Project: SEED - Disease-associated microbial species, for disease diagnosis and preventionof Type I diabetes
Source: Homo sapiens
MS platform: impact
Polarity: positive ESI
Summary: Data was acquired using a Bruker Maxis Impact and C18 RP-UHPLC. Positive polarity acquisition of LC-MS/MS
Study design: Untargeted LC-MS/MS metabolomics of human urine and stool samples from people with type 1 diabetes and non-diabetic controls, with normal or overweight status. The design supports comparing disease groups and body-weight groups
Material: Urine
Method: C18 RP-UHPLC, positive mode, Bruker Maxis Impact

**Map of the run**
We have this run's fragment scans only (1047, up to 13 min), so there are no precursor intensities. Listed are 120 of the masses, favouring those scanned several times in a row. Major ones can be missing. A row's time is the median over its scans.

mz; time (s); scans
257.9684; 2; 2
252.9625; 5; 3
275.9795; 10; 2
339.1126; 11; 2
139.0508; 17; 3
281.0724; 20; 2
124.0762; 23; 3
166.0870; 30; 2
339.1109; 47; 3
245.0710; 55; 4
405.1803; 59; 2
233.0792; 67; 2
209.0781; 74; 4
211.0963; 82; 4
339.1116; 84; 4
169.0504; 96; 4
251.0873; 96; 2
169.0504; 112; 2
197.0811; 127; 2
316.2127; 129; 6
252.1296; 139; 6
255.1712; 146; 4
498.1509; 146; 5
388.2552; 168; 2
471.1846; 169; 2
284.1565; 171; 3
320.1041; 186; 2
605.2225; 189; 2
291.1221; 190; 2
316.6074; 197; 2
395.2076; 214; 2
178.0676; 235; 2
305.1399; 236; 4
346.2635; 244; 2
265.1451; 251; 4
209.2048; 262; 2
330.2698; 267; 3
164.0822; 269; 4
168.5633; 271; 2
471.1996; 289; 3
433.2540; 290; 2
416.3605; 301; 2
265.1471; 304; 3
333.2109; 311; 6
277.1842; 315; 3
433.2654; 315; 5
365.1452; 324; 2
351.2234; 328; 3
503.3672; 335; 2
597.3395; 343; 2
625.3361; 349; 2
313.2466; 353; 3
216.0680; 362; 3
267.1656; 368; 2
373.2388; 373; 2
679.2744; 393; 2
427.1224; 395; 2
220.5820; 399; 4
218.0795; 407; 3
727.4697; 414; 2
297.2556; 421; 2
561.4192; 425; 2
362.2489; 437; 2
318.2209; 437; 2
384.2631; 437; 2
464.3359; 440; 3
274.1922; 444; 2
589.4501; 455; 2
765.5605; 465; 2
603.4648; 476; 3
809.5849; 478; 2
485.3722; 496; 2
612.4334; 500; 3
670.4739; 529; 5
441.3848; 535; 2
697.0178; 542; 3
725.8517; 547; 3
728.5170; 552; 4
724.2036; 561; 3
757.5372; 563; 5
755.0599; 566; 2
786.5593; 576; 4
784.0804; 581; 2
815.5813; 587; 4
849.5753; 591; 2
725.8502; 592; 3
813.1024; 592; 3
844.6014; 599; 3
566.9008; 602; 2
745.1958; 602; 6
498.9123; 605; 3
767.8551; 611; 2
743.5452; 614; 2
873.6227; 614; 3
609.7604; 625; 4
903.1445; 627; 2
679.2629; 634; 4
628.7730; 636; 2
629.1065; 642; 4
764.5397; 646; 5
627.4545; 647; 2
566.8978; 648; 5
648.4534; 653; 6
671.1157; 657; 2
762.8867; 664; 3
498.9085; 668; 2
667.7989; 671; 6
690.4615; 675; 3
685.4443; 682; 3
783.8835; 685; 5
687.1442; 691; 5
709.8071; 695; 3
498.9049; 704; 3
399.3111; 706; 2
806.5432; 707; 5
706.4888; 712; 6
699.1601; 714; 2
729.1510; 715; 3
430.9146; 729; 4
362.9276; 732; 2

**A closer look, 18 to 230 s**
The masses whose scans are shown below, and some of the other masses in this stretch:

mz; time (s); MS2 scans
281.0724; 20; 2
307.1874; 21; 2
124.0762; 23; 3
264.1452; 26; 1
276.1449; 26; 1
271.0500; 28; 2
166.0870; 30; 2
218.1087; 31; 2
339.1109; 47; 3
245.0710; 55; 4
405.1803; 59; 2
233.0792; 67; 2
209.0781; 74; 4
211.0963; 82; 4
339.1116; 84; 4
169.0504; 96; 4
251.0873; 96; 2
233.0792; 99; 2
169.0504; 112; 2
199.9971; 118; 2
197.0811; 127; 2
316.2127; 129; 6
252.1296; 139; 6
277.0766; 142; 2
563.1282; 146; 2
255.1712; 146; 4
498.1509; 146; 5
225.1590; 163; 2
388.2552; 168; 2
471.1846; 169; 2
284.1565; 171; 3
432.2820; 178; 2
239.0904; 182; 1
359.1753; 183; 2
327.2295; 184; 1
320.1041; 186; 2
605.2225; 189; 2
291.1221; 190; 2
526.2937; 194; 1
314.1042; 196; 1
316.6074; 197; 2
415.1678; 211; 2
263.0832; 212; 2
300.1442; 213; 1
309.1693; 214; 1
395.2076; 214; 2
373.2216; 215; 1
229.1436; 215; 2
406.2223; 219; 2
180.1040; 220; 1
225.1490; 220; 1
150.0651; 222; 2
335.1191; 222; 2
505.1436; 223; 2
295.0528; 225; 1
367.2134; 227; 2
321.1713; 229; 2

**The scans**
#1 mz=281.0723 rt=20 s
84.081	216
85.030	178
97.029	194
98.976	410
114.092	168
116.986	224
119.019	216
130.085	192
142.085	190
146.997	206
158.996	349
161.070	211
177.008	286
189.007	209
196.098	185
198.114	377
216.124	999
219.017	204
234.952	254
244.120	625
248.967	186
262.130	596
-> Mass differences fit C6H10O5 to 119.019. Fragments with one fitting formula: 85.030 C4H5O2+, 84.081 C5H10N+. Possible markers: 84.081 (lysine or pipecolate immonium). Formula: undetermined. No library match.

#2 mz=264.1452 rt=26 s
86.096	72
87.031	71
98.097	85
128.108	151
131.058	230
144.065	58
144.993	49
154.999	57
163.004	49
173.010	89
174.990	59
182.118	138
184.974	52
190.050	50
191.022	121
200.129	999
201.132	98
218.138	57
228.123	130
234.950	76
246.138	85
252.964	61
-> Likely formula C11H21NO6 ([M+H]+, ion C11H22NO6+).
Annotated peaks:
m/z 86.096 C5H12N+
m/z 98.097 C6H12N+
m/z 128.108 C7H14NO+
m/z 144.065 C6H10NO3+
m/z 182.118 C10H16NO2+
m/z 200.129 C10H18NO3+ (CH2O2 + H2O lost)
m/z 218.138 C10H20NO4+ (CH2O2 lost)
m/z 228.123 C11H18NO4+ (2 H2O lost)

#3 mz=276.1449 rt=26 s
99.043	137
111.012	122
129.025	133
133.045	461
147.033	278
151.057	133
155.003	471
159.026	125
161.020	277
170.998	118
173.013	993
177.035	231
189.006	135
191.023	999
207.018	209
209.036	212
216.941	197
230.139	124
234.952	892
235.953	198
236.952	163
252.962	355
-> Reads as calcium adduct ion (CaC7H25N4O3Na+).

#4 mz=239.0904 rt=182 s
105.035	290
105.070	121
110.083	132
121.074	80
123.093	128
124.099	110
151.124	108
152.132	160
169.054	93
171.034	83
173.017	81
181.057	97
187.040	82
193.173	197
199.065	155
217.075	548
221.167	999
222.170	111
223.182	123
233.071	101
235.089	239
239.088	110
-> Tentative composition C8H19N2O2S2+. A better scan would help confirm this. Much of the strong signal is not assigned to this ion.

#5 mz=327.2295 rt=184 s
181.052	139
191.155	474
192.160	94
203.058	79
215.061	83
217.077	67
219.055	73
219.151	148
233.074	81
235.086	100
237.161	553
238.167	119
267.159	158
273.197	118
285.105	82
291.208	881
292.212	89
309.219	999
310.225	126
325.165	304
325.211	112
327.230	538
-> Likely formula C17H30N2O4 ([M+H]+, ion C17H31N2O4+).
Annotated peaks:
m/z 191.155 C12H19N2+
m/z 237.161 C13H21N2O2+ (C4H10O2 lost)
m/z 267.159 C15H23O4+ (C2H8N2 lost)
m/z 273.197 C17H25N2O+ (3 H2O lost)
m/z 291.208 C17H27N2O2+ (2 H2O lost)
m/z 309.219 C17H29N2O3+ (H2O lost)
m/z 327.230 precursor

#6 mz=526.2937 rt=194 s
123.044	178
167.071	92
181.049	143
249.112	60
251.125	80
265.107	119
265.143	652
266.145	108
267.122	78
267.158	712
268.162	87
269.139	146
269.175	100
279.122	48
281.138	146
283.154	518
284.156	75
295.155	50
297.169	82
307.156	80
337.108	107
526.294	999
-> Formula candidates: C27H45NO7P+ 0.23. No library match.

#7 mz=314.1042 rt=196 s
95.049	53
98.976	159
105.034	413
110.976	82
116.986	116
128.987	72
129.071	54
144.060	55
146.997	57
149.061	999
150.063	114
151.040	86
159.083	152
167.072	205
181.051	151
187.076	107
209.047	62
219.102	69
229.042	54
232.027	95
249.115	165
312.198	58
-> Formula candidates: C14H20NO5S+ 0.10. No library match.

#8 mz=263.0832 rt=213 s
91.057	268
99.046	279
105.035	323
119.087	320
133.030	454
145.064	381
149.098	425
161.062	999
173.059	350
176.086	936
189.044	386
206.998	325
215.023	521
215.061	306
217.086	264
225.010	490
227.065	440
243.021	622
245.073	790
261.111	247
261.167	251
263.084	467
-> Mass differences fit H2O to 245.073. Fragments with one fitting formula: 99.046 C5H7O2+. Formula candidates: C13H12FN2O3+ 0.43. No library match.

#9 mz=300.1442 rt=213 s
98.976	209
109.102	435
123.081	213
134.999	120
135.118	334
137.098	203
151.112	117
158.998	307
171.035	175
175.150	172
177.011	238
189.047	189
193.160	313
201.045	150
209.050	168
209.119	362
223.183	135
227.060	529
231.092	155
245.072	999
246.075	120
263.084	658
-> Fragments with one fitting formula: 135.118 C10H15+, 109.102 C8H13+. Formula: undetermined. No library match.

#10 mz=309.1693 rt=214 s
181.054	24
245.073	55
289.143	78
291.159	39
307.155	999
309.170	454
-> Likely formula C15H26O5 ([M+Na]+, ion C15H26NaO5+). Much of the strong signal is not assigned to this ion.

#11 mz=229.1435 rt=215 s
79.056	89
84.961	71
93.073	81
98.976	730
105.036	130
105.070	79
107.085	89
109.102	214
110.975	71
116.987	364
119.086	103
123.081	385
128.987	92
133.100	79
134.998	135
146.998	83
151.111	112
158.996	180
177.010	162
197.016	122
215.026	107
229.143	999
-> Ion formula C12H21O4+; adduct and structure open. A better scan would help confirm this. Much of the strong signal is not assigned to this ion.

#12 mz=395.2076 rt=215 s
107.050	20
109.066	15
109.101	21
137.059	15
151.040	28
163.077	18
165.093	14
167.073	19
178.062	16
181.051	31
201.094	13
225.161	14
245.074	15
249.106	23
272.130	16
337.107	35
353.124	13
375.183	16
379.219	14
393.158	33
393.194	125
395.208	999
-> Ion formula C19H32NaO7+; adduct and structure open. Another ion of the same compound would help confirm this.

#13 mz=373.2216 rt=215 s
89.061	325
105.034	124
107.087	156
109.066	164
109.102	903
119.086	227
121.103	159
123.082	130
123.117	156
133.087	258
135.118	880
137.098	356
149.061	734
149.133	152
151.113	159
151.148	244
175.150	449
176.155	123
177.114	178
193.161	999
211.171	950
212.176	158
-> Likely formula C19H32O7 ([M+H]+, ion C19H33O7+).
Annotated peaks:
m/z 89.061 C4H9O2+
m/z 105.034 C7H5O+
m/z 107.087 C8H11+
m/z 109.066 C7H9O+
m/z 109.102 C8H13+
m/z 119.086 C9H11+
m/z 121.103 C9H13+
m/z 123.082 C8H11O+
m/z 123.117 C9H15+
m/z 133.087 C6H13O3+
m/z 135.118 C10H15+
m/z 137.098 C9H13O+
m/z 149.061 C9H9O2+
m/z 149.133 C11H17+
m/z 151.113 C10H15O+
m/z 151.148 C11H19+
m/z 175.150 C13H19+
m/z 177.114 C8H17O4+
m/z 193.161 C13H21O+
m/z 211.171 C13H23O2+
Structure candidates for C19H32O7 [M+H]+, most likely first:
CC1=CC(=O)CC(C)(C)C1CCC(C)OC1OC(CO)C(O)C(O)C1O, p=12%
none of these, p=88%

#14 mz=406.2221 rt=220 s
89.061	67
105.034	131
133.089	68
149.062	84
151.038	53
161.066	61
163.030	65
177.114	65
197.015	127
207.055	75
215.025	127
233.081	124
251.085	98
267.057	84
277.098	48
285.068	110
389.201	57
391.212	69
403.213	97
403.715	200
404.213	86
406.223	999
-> Tentative composition C22H32NO6+. Another ion of the same compound would help confirm this.

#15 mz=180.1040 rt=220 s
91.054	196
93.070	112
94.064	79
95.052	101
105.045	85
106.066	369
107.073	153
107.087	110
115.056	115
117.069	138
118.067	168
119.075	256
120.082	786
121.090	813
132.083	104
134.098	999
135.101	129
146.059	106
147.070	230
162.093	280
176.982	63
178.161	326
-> Likely formula C10H13NO2 ([M+H]+, ion C10H14NO2+).
Annotated peaks:
m/z 91.054 C7H7+ (C3H7NO2 lost)
m/z 93.070 C7H9+ (C3H5NO2 lost)
m/z 94.064 C6H8N+ (C4H6O2 lost)
m/z 106.066 C7H8N+ (C3H6O2 lost)
m/z 107.087 C8H11+ (C2H3NO2 lost)
m/z 115.056 C9H7+
m/z 117.069 C9H9+ (CH5NO2 lost)
m/z 118.067 C8H8N+ (C2H6O2 lost)
m/z 120.082 C8H10N+ (C2H4O2 lost)
m/z 134.098 C9H12N+ (CH2O2 lost)
m/z 146.059 C9H8NO+
m/z 162.093 C10H12NO+ (H2O lost)

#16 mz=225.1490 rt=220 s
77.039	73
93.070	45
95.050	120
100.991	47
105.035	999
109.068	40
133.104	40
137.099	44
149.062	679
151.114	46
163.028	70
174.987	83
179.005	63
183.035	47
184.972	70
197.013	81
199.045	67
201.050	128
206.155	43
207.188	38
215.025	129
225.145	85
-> Tentative composition C13H21O3+. A better scan would help confirm this.
Annotated peaks:
m/z 77.039 C6H5+
m/z 93.070 C7H9+
m/z 95.050 C6H7O+
m/z 105.035 C7H5O+
m/z 151.114 C10H15O+ (C3H6O2 lost)

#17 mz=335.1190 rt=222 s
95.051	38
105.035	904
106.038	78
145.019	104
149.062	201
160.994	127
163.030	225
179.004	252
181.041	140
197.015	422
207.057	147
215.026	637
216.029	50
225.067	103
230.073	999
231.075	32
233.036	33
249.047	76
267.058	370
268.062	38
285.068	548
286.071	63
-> Mass differences fit C5H8 to 267.058. Formula candidates: C15H19N4O3S+ 0.13. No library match.

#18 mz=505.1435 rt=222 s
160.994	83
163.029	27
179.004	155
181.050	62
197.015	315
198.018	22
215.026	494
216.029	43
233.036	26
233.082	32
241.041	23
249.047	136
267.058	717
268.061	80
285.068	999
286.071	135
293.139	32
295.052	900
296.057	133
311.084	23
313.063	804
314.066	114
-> Reads as iron adduct ion (FeC17H34N2O10Na+).

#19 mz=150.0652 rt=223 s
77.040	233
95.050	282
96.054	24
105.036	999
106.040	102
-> Tentative composition C7H8N3O+. A better scan would help confirm this. Much of the strong signal is not assigned to this ion.

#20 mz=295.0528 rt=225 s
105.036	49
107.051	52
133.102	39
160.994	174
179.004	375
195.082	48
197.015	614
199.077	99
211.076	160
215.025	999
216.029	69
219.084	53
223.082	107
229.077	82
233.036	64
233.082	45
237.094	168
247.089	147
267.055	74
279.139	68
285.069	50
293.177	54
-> Reads as metal adduct ion.

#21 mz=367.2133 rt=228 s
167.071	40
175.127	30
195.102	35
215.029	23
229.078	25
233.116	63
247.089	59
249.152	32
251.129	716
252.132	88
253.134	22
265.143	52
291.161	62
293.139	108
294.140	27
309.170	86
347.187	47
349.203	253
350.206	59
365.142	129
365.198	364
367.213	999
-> Tentative composition C18H32NaO6+. A better scan would help confirm this.

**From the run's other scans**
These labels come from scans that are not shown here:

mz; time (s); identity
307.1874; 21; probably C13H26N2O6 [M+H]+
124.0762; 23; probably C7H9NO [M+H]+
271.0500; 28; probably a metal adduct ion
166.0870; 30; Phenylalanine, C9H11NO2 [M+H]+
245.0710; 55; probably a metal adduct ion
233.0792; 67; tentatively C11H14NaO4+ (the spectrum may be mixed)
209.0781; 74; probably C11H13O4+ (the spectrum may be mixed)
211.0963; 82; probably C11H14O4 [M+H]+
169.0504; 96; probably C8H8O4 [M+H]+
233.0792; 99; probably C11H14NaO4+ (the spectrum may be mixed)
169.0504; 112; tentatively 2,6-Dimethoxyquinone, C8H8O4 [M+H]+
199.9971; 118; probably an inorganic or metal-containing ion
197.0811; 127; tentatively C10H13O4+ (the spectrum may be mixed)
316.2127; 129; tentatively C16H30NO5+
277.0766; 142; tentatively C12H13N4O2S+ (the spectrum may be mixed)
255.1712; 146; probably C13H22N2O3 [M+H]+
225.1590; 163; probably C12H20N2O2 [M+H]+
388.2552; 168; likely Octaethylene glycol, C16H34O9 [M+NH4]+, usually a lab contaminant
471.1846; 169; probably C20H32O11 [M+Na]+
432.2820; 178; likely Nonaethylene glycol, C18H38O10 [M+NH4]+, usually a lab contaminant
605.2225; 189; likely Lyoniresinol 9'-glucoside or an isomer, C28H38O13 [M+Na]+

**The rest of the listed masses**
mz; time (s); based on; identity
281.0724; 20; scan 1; no label
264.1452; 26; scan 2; probably C11H21NO6 [M+H]+
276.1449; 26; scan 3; probably a calcium adduct ion
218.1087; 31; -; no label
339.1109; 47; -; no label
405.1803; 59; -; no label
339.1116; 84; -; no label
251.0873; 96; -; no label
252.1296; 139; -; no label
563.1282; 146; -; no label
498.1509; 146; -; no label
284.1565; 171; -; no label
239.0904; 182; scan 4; tentatively C8H19N2O2S2+ (the spectrum may be mixed)
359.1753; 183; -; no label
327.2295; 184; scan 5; probably C17H30N2O4 [M+H]+
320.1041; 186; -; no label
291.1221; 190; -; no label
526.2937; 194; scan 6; no label
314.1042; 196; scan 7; no label
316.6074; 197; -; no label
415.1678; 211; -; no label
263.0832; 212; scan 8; no label
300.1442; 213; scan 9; no label
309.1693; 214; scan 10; probably C15H26O5 [M+Na]+ (the spectrum may be mixed)
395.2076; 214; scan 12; probably C19H32NaO7+
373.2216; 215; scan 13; probably C19H32O7 [M+H]+
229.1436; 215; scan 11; probably C12H21O4+ (the spectrum may be mixed)
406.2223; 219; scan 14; tentatively C22H32NO6+
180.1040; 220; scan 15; probably C10H13NO2 [M+H]+
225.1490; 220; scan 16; tentatively C13H21O3+
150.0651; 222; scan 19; tentatively C7H8N3O+ (the spectrum may be mixed)
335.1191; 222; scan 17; no label
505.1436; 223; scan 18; probably an iron adduct ion
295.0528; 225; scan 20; probably a metal adduct ion
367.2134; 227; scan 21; tentatively C18H32NaO6+
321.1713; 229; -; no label